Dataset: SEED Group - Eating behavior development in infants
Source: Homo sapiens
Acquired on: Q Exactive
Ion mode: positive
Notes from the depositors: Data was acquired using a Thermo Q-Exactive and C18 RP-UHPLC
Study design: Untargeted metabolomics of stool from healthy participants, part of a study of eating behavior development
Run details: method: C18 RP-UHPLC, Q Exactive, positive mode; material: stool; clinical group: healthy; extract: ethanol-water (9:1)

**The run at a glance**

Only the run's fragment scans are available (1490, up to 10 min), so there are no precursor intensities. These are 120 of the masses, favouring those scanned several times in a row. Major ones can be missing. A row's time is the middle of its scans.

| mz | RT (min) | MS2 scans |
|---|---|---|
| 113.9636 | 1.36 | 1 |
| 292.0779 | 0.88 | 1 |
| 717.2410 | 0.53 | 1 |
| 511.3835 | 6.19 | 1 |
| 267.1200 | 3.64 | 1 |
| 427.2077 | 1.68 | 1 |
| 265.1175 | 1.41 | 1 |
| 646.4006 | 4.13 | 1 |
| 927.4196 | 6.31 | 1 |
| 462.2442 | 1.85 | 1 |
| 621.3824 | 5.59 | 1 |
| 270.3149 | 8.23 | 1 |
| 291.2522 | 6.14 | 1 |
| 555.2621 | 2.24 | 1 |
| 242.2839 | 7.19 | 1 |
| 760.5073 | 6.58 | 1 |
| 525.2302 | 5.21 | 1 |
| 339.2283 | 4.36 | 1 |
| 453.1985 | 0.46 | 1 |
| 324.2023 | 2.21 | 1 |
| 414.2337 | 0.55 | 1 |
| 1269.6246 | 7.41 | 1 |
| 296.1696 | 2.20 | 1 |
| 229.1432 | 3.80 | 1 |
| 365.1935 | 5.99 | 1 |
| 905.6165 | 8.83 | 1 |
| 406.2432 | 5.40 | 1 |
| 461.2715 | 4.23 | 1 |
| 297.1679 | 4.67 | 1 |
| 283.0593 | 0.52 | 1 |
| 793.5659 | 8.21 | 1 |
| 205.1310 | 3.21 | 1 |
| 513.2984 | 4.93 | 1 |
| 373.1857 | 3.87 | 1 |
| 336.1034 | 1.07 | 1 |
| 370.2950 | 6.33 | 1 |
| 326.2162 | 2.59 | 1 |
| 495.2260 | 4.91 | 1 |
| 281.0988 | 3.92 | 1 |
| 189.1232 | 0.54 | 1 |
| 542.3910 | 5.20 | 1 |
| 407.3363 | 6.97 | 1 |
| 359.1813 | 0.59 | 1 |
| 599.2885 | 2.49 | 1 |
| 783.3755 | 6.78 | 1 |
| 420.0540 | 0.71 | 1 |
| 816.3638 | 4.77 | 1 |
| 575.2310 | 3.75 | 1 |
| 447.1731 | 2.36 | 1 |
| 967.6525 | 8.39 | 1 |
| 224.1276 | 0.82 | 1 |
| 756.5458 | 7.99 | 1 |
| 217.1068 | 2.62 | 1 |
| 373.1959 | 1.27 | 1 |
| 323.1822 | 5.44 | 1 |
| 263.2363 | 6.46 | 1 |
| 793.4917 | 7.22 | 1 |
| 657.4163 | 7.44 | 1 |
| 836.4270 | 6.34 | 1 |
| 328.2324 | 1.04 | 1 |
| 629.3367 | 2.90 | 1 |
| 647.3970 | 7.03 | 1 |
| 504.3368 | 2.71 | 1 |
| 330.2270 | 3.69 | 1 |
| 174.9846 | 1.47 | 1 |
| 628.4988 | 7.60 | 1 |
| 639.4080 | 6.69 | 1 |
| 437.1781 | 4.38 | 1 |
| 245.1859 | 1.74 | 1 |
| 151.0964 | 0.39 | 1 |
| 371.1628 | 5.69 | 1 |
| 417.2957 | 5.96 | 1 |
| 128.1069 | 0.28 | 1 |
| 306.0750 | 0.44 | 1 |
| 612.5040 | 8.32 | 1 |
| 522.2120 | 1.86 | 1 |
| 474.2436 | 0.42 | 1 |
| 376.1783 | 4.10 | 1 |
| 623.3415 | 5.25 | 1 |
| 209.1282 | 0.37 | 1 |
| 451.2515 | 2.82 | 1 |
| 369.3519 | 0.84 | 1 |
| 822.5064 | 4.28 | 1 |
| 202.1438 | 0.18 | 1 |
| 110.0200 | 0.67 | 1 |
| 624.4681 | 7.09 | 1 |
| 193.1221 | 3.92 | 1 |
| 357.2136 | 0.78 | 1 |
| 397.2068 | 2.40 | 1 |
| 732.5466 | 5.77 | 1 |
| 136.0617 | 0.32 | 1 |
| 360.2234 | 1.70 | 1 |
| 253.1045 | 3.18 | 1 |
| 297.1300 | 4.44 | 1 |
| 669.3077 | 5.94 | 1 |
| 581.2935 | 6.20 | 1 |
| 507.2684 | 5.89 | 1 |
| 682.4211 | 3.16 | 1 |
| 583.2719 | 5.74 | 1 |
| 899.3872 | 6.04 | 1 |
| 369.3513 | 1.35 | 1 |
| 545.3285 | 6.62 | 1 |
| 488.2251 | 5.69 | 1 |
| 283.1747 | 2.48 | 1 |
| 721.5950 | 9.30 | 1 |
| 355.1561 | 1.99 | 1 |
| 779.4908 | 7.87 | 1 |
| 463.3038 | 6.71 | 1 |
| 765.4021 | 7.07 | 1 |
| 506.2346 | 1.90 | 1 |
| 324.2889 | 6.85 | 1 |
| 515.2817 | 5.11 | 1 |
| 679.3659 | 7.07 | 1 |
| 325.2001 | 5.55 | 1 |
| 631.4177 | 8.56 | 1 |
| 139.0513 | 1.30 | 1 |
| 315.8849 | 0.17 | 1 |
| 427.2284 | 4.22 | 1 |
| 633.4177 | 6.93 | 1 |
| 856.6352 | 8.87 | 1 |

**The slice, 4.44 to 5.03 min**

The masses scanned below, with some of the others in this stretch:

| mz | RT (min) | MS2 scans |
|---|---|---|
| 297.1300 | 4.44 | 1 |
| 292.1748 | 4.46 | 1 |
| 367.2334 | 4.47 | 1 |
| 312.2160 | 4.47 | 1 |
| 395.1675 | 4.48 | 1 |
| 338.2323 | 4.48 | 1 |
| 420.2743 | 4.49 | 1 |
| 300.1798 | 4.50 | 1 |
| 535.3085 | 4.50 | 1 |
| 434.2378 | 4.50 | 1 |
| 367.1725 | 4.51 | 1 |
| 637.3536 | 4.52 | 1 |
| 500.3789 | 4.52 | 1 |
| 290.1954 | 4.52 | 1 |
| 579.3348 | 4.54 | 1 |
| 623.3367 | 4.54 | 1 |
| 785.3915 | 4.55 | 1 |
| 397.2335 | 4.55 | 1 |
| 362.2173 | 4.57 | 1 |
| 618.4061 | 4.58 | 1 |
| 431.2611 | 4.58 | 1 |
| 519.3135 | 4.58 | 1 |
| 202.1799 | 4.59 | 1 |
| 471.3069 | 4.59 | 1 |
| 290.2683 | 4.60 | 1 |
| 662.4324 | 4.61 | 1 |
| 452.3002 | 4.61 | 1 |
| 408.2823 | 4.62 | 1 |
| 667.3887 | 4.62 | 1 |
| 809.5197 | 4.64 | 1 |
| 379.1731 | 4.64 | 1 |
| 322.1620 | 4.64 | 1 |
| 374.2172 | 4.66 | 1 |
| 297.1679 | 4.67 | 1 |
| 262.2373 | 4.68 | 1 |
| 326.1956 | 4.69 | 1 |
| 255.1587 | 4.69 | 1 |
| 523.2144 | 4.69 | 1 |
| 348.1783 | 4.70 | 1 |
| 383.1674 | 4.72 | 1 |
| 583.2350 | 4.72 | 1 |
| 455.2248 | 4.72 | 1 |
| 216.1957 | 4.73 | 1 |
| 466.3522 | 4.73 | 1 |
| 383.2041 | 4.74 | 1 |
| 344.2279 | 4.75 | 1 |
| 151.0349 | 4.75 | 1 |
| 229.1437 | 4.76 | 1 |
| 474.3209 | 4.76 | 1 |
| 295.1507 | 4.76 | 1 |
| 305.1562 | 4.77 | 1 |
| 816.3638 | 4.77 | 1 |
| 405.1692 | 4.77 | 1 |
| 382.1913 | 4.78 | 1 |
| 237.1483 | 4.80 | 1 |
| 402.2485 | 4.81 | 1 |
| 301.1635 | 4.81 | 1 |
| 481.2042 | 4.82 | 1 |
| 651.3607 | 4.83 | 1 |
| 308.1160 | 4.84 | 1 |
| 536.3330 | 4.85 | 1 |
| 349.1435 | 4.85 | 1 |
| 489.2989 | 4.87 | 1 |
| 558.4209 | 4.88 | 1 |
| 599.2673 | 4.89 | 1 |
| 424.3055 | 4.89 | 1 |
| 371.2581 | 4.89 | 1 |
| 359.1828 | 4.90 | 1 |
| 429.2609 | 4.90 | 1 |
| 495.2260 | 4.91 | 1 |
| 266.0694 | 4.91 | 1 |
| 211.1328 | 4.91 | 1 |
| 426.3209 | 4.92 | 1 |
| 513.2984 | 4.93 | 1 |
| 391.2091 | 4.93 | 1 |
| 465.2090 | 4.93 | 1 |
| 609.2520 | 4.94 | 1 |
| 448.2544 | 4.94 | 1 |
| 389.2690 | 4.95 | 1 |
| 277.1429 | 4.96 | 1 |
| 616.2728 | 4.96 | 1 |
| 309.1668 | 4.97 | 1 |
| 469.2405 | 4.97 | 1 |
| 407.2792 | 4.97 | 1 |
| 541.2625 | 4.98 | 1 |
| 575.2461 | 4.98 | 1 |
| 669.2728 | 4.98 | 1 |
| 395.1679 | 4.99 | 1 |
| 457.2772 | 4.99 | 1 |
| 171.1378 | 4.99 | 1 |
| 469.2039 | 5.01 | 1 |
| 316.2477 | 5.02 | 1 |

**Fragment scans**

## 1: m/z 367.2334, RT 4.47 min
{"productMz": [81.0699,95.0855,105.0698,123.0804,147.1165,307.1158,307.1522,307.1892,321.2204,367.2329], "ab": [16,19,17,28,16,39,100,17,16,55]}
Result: By mass alone: 147.1165 C11H15+, 123.0804 C8H11O+, 105.0698 C8H9+, 95.0855 C7H11+, 81.0699 C6H9+.

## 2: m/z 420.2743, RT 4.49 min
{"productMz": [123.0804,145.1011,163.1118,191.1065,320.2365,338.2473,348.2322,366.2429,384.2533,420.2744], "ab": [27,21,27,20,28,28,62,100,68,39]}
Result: Likely formula C24H37NO5 ([M+H]+, ion C24H38NO5+).
Assigned peaks: m/z 420.2744 C24H38NO5+ precursor; m/z 384.2533 C24H34NO3+ (2 H2O lost); m/z 366.2429 C24H32NO2+ (3 H2O lost); m/z 348.2322 C24H30NO+; m/z 338.2473 C23H32NO+; m/z 320.2365 C23H30N+; m/z 191.1065 C12H15O2+; m/z 163.1118 C11H15O+; m/z 145.1011 C11H13+; m/z 123.0804 C8H11O+

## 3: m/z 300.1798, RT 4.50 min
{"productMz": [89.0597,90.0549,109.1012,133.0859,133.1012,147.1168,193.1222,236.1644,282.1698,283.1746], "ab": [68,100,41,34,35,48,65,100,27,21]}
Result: The ion is C15H26NO5+.
Assigned peaks: m/z 282.1698 C15H24NO4+ (H2O lost); m/z 236.1644 C14H22NO2+ (CH2O2 + H2O lost); m/z 193.1222 C12H17O2+; m/z 147.1168 C11H15+; m/z 109.1012 C8H13+; m/z 90.0549 C3H8NO2+; m/z 89.0597 C4H9O2+

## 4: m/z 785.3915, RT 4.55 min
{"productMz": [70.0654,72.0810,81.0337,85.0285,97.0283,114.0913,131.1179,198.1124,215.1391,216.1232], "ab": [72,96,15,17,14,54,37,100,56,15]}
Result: By mass alone: 131.1179 C6H15N2O+, 114.0913 C6H12NO+, 97.0283 C5H5O2+, 85.0285 C4H5O2+, 81.0337 C5H5O+, 72.0810 C4H10N+, 70.0654 C4H8N+. Often a marker: 70.0654 (proline immonium); isomers are possible.

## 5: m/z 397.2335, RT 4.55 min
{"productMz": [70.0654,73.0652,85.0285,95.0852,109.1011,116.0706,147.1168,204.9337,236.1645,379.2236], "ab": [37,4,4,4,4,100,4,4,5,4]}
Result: Likely formula C20H32N2O6 ([M+H]+, ion C20H33N2O6+). Class: Carboxylic acids and derivatives.
Assigned peaks: m/z 379.2236 C20H31N2O5+ (H2O lost); m/z 236.1645 C14H22NO2+; m/z 147.1168 C11H15+; m/z 116.0706 C5H10NO2+; m/z 109.1011 C8H13+; m/z 70.0654 C4H8N+
Structure candidates for C20H32N2O6 [M+H]+, most likely first: 0.38 O=C(O)C1CCCN1C(=O)CCCCCCCCC(=O)N1CCCC1C(=O)O; 0.10 CCCCOC(=O)C1CCCN1C(=O)CCCCC(=O)N1CCCC1C(=O)O; 0.52 none of these

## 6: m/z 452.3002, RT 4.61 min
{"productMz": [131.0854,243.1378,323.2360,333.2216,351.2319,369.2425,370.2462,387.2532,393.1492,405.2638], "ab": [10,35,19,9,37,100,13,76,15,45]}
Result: Likely formula C25H38O6 ([M+NH4]+, ion C25H42NO6+).
Assigned peaks: m/z 405.2638 C24H37O5+ (CH5NO lost); m/z 387.2532 C24H35O4+; m/z 369.2425 C24H33O3+; m/z 351.2319 C24H31O2+; m/z 333.2216 C24H29O+; m/z 323.2360 C23H31O+; m/z 243.1378 C16H19O2+; m/z 131.0854 C10H11+
Structure candidates for C25H38O6 [M+NH4]+, most likely first: 0.13 CC(CCC(=O)OCO)C1CCC2C3C(=O)CC4CC(O)CCC4(C)C3CC(=O)C12C (in silico); 0.87 none of these

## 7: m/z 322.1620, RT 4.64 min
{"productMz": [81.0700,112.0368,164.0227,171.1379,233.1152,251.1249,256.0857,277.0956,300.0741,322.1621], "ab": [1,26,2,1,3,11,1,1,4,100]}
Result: Best ion formula, uncertain: C15H25NNaO5+.
Assigned peaks: m/z 322.1621 C15H25NNaO5+ precursor; m/z 251.1249 C12H20NaO4+ (C3H5NO lost); m/z 233.1152 C12H18NaO3+ (C3H7NO2 lost); m/z 171.1379 C10H19O2+; m/z 112.0368 C3H7NNaO2+; m/z 81.0700 C6H9+

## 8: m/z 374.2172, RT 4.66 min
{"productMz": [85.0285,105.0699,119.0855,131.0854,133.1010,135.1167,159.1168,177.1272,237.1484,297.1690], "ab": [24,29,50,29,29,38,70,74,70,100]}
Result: Likely formula C18H28O7 ([M+NH4]+, ion C18H32NO7+).
Assigned peaks: m/z 297.1690 C16H25O5+ (C2H7NO2 lost); m/z 237.1484 C14H21O3+; m/z 177.1272 C12H17O+; m/z 159.1168 C12H15+; m/z 135.1167 C10H15+; m/z 131.0854 C10H11+; m/z 119.0855 C9H11+; m/z 105.0699 C8H9+; m/z 85.0285 C4H5O2+

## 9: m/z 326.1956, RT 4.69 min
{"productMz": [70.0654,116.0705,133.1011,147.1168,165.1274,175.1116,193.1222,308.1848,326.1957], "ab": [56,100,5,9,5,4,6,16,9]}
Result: The ion is C17H28NO5+. Class: Carboxylic acids and derivatives.
Assigned peaks: m/z 326.1957 C17H28NO5+ precursor; m/z 308.1848 C17H26NO4+ (H2O lost); m/z 193.1222 C12H17O2+; m/z 165.1274 C11H17O+; m/z 147.1168 C11H15+; m/z 116.0705 C5H10NO2+; m/z 70.0654 C4H8N+

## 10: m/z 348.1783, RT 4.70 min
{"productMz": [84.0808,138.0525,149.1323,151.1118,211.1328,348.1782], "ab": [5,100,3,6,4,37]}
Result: Likely formula C17H27NO5 ([M+Na]+, ion C17H27NNaO5+). Class: Carboxylic acids and derivatives. This ion alone may not settle the call.
Assigned peaks: m/z 348.1782 C17H27NNaO5+ precursor; m/z 151.1118 C10H15O+; m/z 138.0525 C5H9NNaO2+; m/z 84.0808 C5H10N+

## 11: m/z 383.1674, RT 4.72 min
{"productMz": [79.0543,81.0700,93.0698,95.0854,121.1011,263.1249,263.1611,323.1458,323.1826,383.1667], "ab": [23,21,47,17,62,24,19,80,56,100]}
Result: Likely formula C17H28O8 ([M+Na]+, ion C17H28NaO8+).
Assigned peaks: m/z 383.1667 C17H28NaO8+ precursor; m/z 323.1458 C15H24NaO6+ (C2H4O2 lost); m/z 263.1611 C14H24NaO3+; m/z 263.1249 C13H20NaO4+; m/z 121.1011 C9H13+; m/z 95.0854 C7H11+; m/z 93.0698 C7H9+; m/z 81.0700 C6H9+; m/z 79.0543 C6H7+
Structure candidates for C17H28O8 [M+Na]+, most likely first: 0.06 4,6,8-triacetyloxynonan-2-yl acetate, CC(=O)OC(C)CC(CC(CC(C)OC(C)=O)OC(C)=O)OC(C)=O; 0.04 [(2R,3R,4R,5S)-3,4,5-triacetyloxynonan-2-yl] acetate, CCCCC(OC(C)=O)C(OC(C)=O)C(OC(C)=O)C(C)OC(C)=O; 0.90 none of these

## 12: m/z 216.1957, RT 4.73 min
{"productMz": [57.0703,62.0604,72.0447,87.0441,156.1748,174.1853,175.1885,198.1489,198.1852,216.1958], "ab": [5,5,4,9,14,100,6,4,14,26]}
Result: The ion is C12H26NO2+.
Assigned peaks: m/z 216.1958 C12H26NO2+ precursor; m/z 198.1852 C12H24NO+ (H2O lost); m/z 174.1853 C10H24NO+ (C2H2O lost); m/z 156.1748 C10H22N+ (C2H4O2 lost); m/z 87.0441 C4H7O2+; m/z 62.0604 C2H8NO+; m/z 57.0703 C4H9+

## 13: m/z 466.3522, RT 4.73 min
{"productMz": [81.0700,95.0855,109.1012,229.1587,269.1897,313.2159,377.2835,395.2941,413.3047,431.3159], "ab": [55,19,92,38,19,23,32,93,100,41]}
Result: Likely formula C27H44O5 ([M+NH4]+, ion C27H48NO5+). Class: Steroids and steroid derivatives.
Assigned peaks: m/z 431.3159 C27H43O4+ (H2O + NH3 lost); m/z 413.3047 C27H41O3+ (2 H2O + NH3 lost); m/z 395.2941 C27H39O2+; m/z 377.2835 C27H37O+; m/z 229.1587 C16H21O+; m/z 109.1012 C8H13+; m/z 95.0855 C7H11+; m/z 81.0700 C6H9+
Structure candidates for C27H44O5 [M+NH4]+, most likely first: 0.16 2-Deoxyecdysone, CC(C(O)CCC(C)(C)O)C1CCC2(O)C3=CC(=O)C4CC(O)CCC4(C)C3CCC12C; 0.09 CC(C)CC1(O)CC(C)C2C1C(=O)C1C3C(O)C(O)C4CC(O)CCC4(C)C3CCC12C; 0.05 22-Deoxyecdysone, CC(CCCC(C)(C)O)C1CCC2(O)C3=CC(=O)C4CC(O)C(O)CC4(C)C3CCC12C; 0.70 none of these

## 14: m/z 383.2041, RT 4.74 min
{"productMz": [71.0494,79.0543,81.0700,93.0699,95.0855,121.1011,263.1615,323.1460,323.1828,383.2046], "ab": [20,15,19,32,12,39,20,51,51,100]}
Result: Likely formula C18H32O7 ([M+Na]+, ion C18H32NaO7+).
Assigned peaks: m/z 383.2046 C18H32NaO7+ precursor; m/z 323.1828 C16H28NaO5+ (C2H4O2 lost); m/z 323.1460 C15H24NaO6+ (C3H8O lost); m/z 263.1615 C14H24NaO3+; m/z 121.1011 C9H13+; m/z 95.0855 C7H11+; m/z 93.0699 C7H9+; m/z 81.0700 C6H9+; m/z 79.0543 C6H7+; m/z 71.0494 C4H7O+

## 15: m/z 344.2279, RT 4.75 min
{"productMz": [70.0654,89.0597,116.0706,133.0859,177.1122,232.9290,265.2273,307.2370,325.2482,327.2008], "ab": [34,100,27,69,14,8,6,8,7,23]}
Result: The ion is C14H34NO8+.
Assigned peaks: m/z 327.2008 C14H31O8+ (NH3 lost); m/z 177.1122 C8H17O4+; m/z 89.0597 C4H9O2+

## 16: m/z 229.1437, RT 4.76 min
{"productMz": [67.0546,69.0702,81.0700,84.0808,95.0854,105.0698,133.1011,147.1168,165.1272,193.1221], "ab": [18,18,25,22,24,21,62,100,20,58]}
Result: Level 4: C12H20O4 | [M+H]+.
Assigned peaks: m/z 193.1221 C12H17O2+ (2 H2O lost); m/z 165.1272 C11H17O+ (CH2O2 + H2O lost); m/z 147.1168 C11H15+; m/z 105.0698 C8H9+; m/z 95.0854 C7H11+; m/z 81.0700 C6H9+; m/z 69.0702 C5H9+; m/z 67.0546 C5H7+

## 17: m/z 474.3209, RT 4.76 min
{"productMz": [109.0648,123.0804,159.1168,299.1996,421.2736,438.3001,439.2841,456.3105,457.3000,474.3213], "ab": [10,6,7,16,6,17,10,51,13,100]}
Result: The ion is C28H44NO5+.
Assigned peaks: m/z 474.3213 C28H44NO5+ precursor; m/z 456.3105 C28H42NO4+ (H2O lost); m/z 439.2841 C28H39O4+ (H2O + NH3 lost); m/z 438.3001 C28H40NO3+ (2 H2O lost); m/z 421.2736 C28H37O3+ (2 H2O + NH3 lost); m/z 299.1996 C20H27O2+; m/z 159.1168 C12H15+; m/z 123.0804 C8H11O+; m/z 109.0648 C7H9O+

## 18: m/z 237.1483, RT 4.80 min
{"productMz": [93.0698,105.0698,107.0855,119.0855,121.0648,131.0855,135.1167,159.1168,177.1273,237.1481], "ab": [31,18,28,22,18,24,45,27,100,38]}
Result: Level 3: related to the [M+H]+ ion of Jasmonic acid, CCC=CCC1C(=O)CCC1CC(=O)O, with +C2H2 (+26.0157 Da). 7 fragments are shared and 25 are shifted. Ion C14H21O3+, neutral C14H20O3. Most simply C2H2 more (two carbons and a double bond), position undetermined. The scaffold is a hypothesis.
Assigned peaks: m/z 237.1481 C14H21O3+ precursor; m/z 177.1273 C12H17O+ (C2H4O2 lost); m/z 159.1168 C12H15+ (C2H6O3 lost); m/z 135.1167 C10H15+; m/z 131.0855 C10H11+; m/z 121.0648 C8H9O+; m/z 119.0855 C9H11+; m/z 107.0855 C8H11+; m/z 105.0698 C8H9+; m/z 93.0698 C7H9+

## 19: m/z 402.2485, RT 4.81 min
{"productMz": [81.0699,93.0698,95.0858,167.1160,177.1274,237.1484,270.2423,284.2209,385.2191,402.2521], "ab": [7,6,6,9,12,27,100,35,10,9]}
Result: Best ion formula, uncertain: C20H36NO7+.
Assigned peaks: m/z 402.2521 C20H36NO7+ precursor; m/z 284.2209 C16H30NO3+; m/z 270.2423 C16H32NO2+; m/z 237.1484 C14H21O3+; m/z 177.1274 C12H17O+; m/z 95.0858 C7H11+; m/z 93.0698 C7H9+; m/z 81.0699 C6H9+

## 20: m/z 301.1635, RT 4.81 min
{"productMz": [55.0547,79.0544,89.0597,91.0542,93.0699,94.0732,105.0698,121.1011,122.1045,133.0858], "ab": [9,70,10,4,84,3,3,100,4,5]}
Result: Likely formula C15H24O6 ([M+H]+, ion C15H25O6+).
Assigned peaks: m/z 121.1011 C9H13+; m/z 93.0699 C7H9+; m/z 89.0597 C4H9O2+; m/z 79.0544 C6H7+; m/z 55.0547 C4H7+

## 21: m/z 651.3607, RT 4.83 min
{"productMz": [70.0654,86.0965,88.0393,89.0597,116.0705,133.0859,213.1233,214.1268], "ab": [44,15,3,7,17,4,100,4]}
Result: By mass alone: 116.0705 C5H10NO2+, 89.0597 C4H9O2+, 86.0965 C5H12N+, 70.0654 C4H8N+. Often a marker: 86.0965 (leucine or isoleucine immonium), 70.0654 (proline immonium); isomers are possible.

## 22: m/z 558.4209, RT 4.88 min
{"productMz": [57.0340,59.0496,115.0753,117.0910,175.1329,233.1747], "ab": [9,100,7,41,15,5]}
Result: Best structure, with high confidence: PPG (9), CC(O)COC(C)COC(C)COC(C)COC(C)COC(C)COC(C)COC(C)COC(C)CO (C27H56O10, [M+NH4]+).
Assigned peaks: m/z 233.1747 C12H25O4+; m/z 175.1329 C9H19O3+; m/z 117.0910 C6H13O2+; m/z 115.0753 C6H11O2+; m/z 59.0496 C3H7O+; m/z 57.0340 C3H5O+
Structure candidates for C27H56O10 [M+NH4]+, most likely first: 0.97 PPG (9), CC(O)COC(C)COC(C)COC(C)COC(C)COC(C)COC(C)COC(C)COC(C)CO; 0.03 none of these

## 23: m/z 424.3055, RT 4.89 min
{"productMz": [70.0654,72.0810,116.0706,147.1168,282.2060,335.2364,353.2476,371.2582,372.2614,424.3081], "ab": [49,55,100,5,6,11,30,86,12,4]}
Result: The ion is C24H42NO5+.
Assigned peaks: m/z 424.3081 C24H42NO5+ precursor; m/z 371.2582 C24H35O3+ (2 H2O + NH3 lost); m/z 353.2476 C24H33O2+; m/z 335.2364 C24H31O+; m/z 282.2060 C16H28NO3+; m/z 147.1168 C11H15+

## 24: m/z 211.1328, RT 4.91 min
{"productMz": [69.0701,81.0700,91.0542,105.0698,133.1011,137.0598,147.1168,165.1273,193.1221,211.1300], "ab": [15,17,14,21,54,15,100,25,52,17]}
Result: The ion is C12H19O3+.
Assigned peaks: m/z 193.1221 C12H17O2+ (H2O lost); m/z 165.1273 C11H17O+ (CH2O2 lost); m/z 147.1168 C11H15+ (CH2O2 + H2O lost); m/z 137.0598 C8H9O2+ (C4H10O lost); m/z 105.0698 C8H9+; m/z 91.0542 C7H7+; m/z 81.0700 C6H9+; m/z 69.0701 C5H9+

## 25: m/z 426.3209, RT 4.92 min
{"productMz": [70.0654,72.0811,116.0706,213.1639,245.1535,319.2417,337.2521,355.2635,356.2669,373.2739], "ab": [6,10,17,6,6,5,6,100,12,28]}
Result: The ion is C24H44NO5+. Class: Steroids and steroid derivatives.
Assigned peaks: m/z 373.2739 C24H37O3+ (2 H2O + NH3 lost); m/z 355.2635 C24H35O2+; m/z 337.2521 C24H33O+; m/z 213.1639 C16H21+

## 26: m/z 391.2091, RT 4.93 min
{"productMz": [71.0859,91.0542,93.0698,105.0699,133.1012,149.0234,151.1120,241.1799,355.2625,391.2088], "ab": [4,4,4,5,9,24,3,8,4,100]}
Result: Best ion formula, uncertain: C20H32NaO6+. This scan alone may not settle the call.
Assigned peaks: m/z 391.2088 C20H32NaO6+ precursor; m/z 241.1799 C14H25O3+; m/z 151.1120 C10H15O+; m/z 149.0234 C8H5O3+; m/z 105.0699 C8H9+; m/z 93.0698 C7H9+; m/z 91.0542 C7H7+; m/z 71.0859 C5H11+

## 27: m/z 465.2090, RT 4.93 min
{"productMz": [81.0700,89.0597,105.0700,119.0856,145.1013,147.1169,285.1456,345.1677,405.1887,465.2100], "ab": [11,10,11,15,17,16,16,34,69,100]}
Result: Likely formula C22H34O9 ([M+Na]+, ion C22H34NaO9+).
Assigned peaks: m/z 465.2100 C22H34NaO9+ precursor; m/z 405.1887 C20H30NaO7+ (C2H4O2 lost); m/z 345.1677 C18H26NaO5+; m/z 285.1456 C16H22NaO3+; m/z 147.1169 C11H15+; m/z 145.1013 C11H13+; m/z 119.0856 C9H11+; m/z 105.0700 C8H9+; m/z 89.0597 C4H9O2+; m/z 81.0700 C6H9+

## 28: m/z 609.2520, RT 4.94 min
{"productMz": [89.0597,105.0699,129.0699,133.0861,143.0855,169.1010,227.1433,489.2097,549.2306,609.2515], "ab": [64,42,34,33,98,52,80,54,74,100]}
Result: Losses from the precursor: C2H4O2 to 549.2306. By mass alone: 169.1010 C13H13+, 143.0855 C11H11+, 129.0699 C10H9+, 105.0699 C8H9+, 89.0597 C4H9O2+. Often a marker: 89.0597 (polyethylene glycol unit); isomers are possible.

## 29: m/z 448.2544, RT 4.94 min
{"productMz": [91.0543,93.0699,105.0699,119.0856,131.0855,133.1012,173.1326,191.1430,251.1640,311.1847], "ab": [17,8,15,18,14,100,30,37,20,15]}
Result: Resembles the [M+NH4]+ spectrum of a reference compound (CC(=O)CCC1=C(C)C(OC2OC(CO)C(O)C(O)C2O)C(O)CC1(C)C, m/z 406.2435); the precursor differs by +C2H2O. (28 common, 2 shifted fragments) Formula C21H34O9, [M+NH4]+. The formula is firmer than the structure.
Assigned peaks: m/z 251.1640 C15H23O3+; m/z 191.1430 C13H19O+; m/z 173.1326 C13H17+; m/z 131.0855 C10H11+; m/z 119.0856 C9H11+; m/z 105.0699 C8H9+; m/z 93.0699 C7H9+; m/z 91.0543 C7H7+

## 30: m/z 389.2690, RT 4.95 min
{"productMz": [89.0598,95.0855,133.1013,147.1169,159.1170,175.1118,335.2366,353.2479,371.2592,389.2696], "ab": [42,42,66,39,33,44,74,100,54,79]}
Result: Level 3: C24H36O4 | [M+H]+ | CC(CCC(=O)O)C1CCC2C3CC(=O)C4CC(=O)CCC4(C)C3CCC12C or isomer The spectrum does not separate it from CC(CCC(=O)O)C1CCC2C3C(=O)CC4CC(=O)CCC4(C)C3CCC12C.
Assigned peaks: m/z 389.2696 C24H37O4+ precursor; m/z 371.2592 C24H35O3+ (H2O lost); m/z 353.2479 C24H33O2+ (2 H2O lost); m/z 335.2366 C24H31O+ (3 H2O lost); m/z 175.1118 C12H15O+; m/z 159.1170 C12H15+; m/z 147.1169 C11H15+; m/z 95.0855 C7H11+

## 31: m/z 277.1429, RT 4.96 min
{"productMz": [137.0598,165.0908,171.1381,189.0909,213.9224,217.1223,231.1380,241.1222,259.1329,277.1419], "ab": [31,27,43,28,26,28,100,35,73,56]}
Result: The ion is C16H21O4+. This scan alone may not settle the call.
Assigned peaks: m/z 277.1419 C16H21O4+ precursor; m/z 259.1329 C16H19O3+ (H2O lost); m/z 241.1222 C16H17O2+ (2 H2O lost); m/z 231.1380 C15H19O2+ (CH2O2 lost); m/z 217.1223 C14H17O2+ (C2H4O2 lost); m/z 189.0909 C12H13O2+ (C4H8O2 lost); m/z 165.0908 C10H13O2+; m/z 137.0598 C8H9O2+

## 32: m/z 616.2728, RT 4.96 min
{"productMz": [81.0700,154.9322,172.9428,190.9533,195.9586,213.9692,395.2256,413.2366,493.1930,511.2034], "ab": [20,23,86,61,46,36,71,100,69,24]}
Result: By mass alone: 81.0700 C6H9+.

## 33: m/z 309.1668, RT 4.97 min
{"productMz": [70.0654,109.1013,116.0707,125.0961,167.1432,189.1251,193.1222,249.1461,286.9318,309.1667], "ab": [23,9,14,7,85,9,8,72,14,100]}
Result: Losses from the precursor: C2H4O2 to 249.1461. By mass alone: 167.1432 C11H19O+, 125.0961 C8H13O+, 116.0707 C5H10NO2+, 109.1013 C8H13+, 70.0654 C4H8N+. Often a marker: 70.0654 (proline immonium); isomers are possible.

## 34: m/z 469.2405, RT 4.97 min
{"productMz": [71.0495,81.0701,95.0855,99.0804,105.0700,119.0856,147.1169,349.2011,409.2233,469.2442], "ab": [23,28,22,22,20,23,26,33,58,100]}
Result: By mass alone: 147.1169 C11H15+, 119.0856 C9H11+, 105.0700 C8H9+, 99.0804 C6H11O+, 95.0855 C7H11+, 81.0701 C6H9+, 71.0495 C4H7O+. Formula candidates: C22H38NaO9+, score 0.13.

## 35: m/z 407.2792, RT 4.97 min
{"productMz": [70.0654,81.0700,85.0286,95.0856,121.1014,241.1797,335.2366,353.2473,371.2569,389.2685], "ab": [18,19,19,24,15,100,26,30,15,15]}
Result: Precursor ion composition C24H39O5+; no structure assigned.
Assigned peaks: m/z 389.2685 C24H37O4+ (H2O lost); m/z 371.2569 C24H35O3+ (2 H2O lost); m/z 353.2473 C24H33O2+ (3 H2O lost); m/z 335.2366 C24H31O+; m/z 241.1797 C14H25O3+; m/z 121.1014 C9H13+; m/z 95.0856 C7H11+; m/z 85.0286 C4H5O2+; m/z 81.0700 C6H9+

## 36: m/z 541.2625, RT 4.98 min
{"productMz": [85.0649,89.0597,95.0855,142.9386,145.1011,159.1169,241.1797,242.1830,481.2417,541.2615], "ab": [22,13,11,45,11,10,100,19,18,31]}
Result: Best ion formula, uncertain: C27H41O11+. This scan alone may not settle the call.
Assigned peaks: m/z 541.2615 C27H41O11+ precursor; m/z 481.2417 C25H37O9+ (C2H4O2 lost); m/z 241.1797 C14H25O3+; m/z 159.1169 C12H15+; m/z 145.1011 C11H13+; m/z 95.0855 C7H11+; m/z 89.0597 C4H9O2+; m/z 85.0649 C5H9O+

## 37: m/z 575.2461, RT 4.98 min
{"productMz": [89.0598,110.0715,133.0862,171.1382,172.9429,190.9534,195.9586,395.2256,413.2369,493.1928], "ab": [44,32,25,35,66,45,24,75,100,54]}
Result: By mass alone: 171.1382 C10H19O2+, 110.0715 C5H8N3+, 89.0598 C4H9O2+. Often a marker: 110.0715 (histidine immonium), 89.0598 (polyethylene glycol unit); isomers are possible.

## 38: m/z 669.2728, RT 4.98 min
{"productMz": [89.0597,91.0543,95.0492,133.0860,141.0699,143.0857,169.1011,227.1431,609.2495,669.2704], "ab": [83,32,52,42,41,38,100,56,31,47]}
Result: Best ion formula, uncertain: C30H46NaO15+. This ion alone may not settle the call.
Assigned peaks: m/z 669.2704 C30H46NaO15+ precursor; m/z 609.2495 C28H42NaO13+ (C2H4O2 lost); m/z 227.1431 C16H19O+; m/z 169.1011 C13H13+; m/z 143.0857 C11H11+; m/z 141.0699 C11H9+; m/z 95.0492 C6H7O+; m/z 91.0543 C7H7+; m/z 89.0597 C4H9O2+

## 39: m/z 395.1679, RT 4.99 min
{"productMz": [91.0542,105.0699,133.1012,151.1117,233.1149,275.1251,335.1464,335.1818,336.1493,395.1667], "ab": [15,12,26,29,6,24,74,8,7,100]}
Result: Likely formula C18H28O8 ([M+Na]+, ion C18H28NaO8+). Class: Carboxylic acids and derivatives.
Assigned peaks: m/z 395.1667 C18H28NaO8+ precursor; m/z 335.1464 C16H24NaO6+ (C2H4O2 lost); m/z 275.1251 C14H20NaO4+; m/z 233.1149 C12H18NaO3+; m/z 151.1117 C10H15O+; m/z 105.0699 C8H9+; m/z 91.0542 C7H7+

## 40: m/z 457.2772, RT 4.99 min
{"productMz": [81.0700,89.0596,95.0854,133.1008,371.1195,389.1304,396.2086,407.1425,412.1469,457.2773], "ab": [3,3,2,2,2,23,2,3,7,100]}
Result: By mass alone: 95.0854 C7H11+, 89.0596 C4H9O2+, 81.0700 C6H9+.

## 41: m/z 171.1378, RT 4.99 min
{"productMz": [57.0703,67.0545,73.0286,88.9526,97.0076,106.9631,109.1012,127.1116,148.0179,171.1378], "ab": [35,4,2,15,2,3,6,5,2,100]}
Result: Tentatively 2-hydroxyethyl octanoate, CCCCCCCC(=O)OCCO or a related isomer (C10H20O3, [M+H-H2O]+).
Assigned peaks: m/z 171.1378 C10H19O2+ precursor; m/z 127.1116 C8H15O+ (C2H4O lost); m/z 109.1012 C8H13+ (C2H6O2 lost); m/z 73.0286 C3H5O2+ (C7H14 lost); m/z 67.0545 C5H7+; m/z 57.0703 C4H9+
Structure candidates for C10H20O3 [M+H-H2O]+, most likely first: 0.37 2-hydroxyethyl octanoate, CCCCCCCC(=O)OCCO; 0.63 none of these

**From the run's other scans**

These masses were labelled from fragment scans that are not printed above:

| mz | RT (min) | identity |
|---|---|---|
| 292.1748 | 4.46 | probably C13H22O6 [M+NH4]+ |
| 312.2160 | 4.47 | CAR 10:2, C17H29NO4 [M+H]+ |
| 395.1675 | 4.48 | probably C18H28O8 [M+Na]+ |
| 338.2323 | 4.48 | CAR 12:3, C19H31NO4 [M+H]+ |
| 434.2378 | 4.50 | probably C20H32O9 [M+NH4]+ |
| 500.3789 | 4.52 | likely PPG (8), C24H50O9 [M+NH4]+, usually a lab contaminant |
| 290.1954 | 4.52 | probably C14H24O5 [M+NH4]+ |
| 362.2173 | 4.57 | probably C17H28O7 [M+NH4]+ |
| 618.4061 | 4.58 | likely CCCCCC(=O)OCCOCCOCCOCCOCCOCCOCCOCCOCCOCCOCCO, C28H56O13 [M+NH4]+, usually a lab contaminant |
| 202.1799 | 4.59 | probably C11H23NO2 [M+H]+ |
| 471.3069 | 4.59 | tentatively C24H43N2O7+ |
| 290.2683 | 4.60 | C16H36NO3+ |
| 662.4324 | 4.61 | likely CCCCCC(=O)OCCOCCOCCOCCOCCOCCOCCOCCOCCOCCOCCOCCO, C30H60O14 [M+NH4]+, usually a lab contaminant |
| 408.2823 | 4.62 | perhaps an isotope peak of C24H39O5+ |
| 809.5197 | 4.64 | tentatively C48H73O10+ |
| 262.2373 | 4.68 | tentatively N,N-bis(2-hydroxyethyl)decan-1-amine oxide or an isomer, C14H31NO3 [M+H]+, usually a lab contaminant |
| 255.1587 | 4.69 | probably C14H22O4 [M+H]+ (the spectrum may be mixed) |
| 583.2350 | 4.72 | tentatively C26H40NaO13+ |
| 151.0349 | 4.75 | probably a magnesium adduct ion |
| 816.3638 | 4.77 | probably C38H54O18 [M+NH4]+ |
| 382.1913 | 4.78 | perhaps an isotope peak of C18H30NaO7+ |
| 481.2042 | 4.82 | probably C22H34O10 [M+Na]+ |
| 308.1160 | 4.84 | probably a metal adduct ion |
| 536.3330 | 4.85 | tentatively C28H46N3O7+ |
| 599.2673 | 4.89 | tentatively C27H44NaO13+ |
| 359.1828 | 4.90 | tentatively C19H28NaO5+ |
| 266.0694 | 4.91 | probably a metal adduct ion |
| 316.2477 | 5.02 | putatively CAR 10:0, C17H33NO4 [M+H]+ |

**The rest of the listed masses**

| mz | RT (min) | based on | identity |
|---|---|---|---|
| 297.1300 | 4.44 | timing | probably [M+Na]+ of the molecule that gives 292.1748 (C13H22O6) |
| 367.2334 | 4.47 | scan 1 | unlabelled |
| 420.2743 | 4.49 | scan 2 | probably C24H37NO5 [M+H]+ |
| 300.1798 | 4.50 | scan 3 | C15H26NO5+ |
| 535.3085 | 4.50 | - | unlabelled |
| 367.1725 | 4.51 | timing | probably [M+Na]+ of the molecule that gives 362.2173 (C17H28O7) |
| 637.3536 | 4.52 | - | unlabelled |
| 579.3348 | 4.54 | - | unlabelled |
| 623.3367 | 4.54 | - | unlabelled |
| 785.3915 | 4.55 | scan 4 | unlabelled |
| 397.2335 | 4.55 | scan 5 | probably C20H32N2O6 [M+H]+ |
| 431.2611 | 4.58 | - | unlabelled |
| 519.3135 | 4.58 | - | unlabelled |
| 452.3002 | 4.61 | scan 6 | probably C25H38O6 [M+NH4]+ |
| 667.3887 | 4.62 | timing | probably [M+Na]+ of the molecule that gives 662.4324 (C30H60O14), usually a lab contaminant |
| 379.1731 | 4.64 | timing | probably [M+Na]+ of the molecule that gives 374.2172 (C18H28O7) |
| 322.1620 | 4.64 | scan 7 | tentatively C15H25NNaO5+ |
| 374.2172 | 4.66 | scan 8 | probably C18H28O7 [M+NH4]+ |
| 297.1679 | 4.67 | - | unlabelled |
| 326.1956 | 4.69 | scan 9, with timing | probably [M+H]+ of the molecule that gives 348.1783 (C17H27NO5) |
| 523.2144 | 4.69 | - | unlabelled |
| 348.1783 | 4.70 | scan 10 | probably C17H27NO5 [M+Na]+ |
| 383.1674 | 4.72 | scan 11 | probably C17H28O8 [M+Na]+ |
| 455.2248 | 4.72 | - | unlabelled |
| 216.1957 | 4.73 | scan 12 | C12H26NO2+ |
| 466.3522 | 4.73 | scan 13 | probably C27H44O5 [M+NH4]+ |
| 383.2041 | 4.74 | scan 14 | probably C18H32O7 [M+Na]+ |
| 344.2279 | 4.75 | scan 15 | C14H34NO8+ |
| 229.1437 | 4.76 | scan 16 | probably C12H20O4 [M+H]+ |
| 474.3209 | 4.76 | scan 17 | C28H44NO5+ |
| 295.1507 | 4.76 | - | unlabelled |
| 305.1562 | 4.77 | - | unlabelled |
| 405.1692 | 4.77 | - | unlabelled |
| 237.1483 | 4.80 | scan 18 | probably C14H20O3 [M+H]+ |
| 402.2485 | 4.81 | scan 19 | tentatively C20H36NO7+ |
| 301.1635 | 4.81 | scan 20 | probably C15H24O6 [M+H]+ |
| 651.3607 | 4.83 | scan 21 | unlabelled |
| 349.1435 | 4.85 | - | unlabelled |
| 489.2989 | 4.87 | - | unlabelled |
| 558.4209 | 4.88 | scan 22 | PPG (9), C27H56O10 [M+NH4]+, usually a lab contaminant |
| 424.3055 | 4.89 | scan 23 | C24H42NO5+ |
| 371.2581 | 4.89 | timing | probably [M+H-H2O]+ of the molecule that gives 389.2690 (C24H36O4) |
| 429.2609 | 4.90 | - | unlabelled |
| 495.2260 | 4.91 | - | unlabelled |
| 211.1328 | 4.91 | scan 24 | C12H19O3+ |
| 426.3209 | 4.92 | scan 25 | C24H44NO5+ |
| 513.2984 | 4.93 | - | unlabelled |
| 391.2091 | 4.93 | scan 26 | tentatively C20H32NaO6+ |
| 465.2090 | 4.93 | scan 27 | probably C22H34O9 [M+Na]+ |
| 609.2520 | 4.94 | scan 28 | unlabelled |
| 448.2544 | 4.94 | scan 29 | probably C21H34O9 [M+NH4]+ |
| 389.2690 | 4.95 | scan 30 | tentatively CC(CCC(=O)O)C1CCC2C3CC(=O)C4CC(=O)CCC4(C)C3CCC12C or an isomer, C24H36O4 [M+H]+ |
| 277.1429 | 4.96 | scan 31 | probably C16H21O4+ |
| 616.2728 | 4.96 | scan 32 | unlabelled |
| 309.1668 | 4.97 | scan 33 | unlabelled |
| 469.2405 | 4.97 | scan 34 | unlabelled |
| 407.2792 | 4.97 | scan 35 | C24H39O5+ |
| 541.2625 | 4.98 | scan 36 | tentatively C27H41O11+ |
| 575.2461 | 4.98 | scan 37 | unlabelled |
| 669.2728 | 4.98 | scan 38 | tentatively C30H46NaO15+ |
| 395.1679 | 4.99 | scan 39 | probably C18H28O8 [M+Na]+ |
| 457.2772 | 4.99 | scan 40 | unlabelled |
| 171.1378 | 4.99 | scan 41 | tentatively 2-hydroxyethyl octanoate or an isomer, C10H20O3 [M+H-H2O]+ |
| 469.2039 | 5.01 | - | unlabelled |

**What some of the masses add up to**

- At 4.46 min, 2 masses probably come from one molecule, C13H22O6: 292.1748 [M+NH4]+ and 297.1300 [M+Na]+.
- At 4.57 min, 2 masses probably come from one molecule, C17H28O7: 362.2173 [M+NH4]+ and 367.1725 [M+Na]+.
- At 4.61 min, 2 masses probably come from one molecule, likely CCCCCC(=O)OCCOCCOCCOCCOCCOCCOCCOCCOCCOCCOCCOCCO (C30H60O14), usually a lab contaminant: 662.4324 [M+NH4]+ and 667.3887 [M+Na]+.
- At 4.66 min, 2 masses probably come from one molecule, C18H28O7: 374.2172 [M+NH4]+ and 379.1731 [M+Na]+.
- At 4.70 min, 2 masses probably come from one molecule, C17H27NO5: 348.1783 [M+Na]+ and 326.1956 [M+H]+.
- At 4.95 min, 2 masses probably come from one molecule, tentatively CC(CCC(=O)O)C1CCC2C3CC(=O)C4CC(=O)CCC4(C)C3CCC12C or an isomer (C24H36O4): 389.2690 [M+H]+ and 371.2581 [M+H-H2O]+.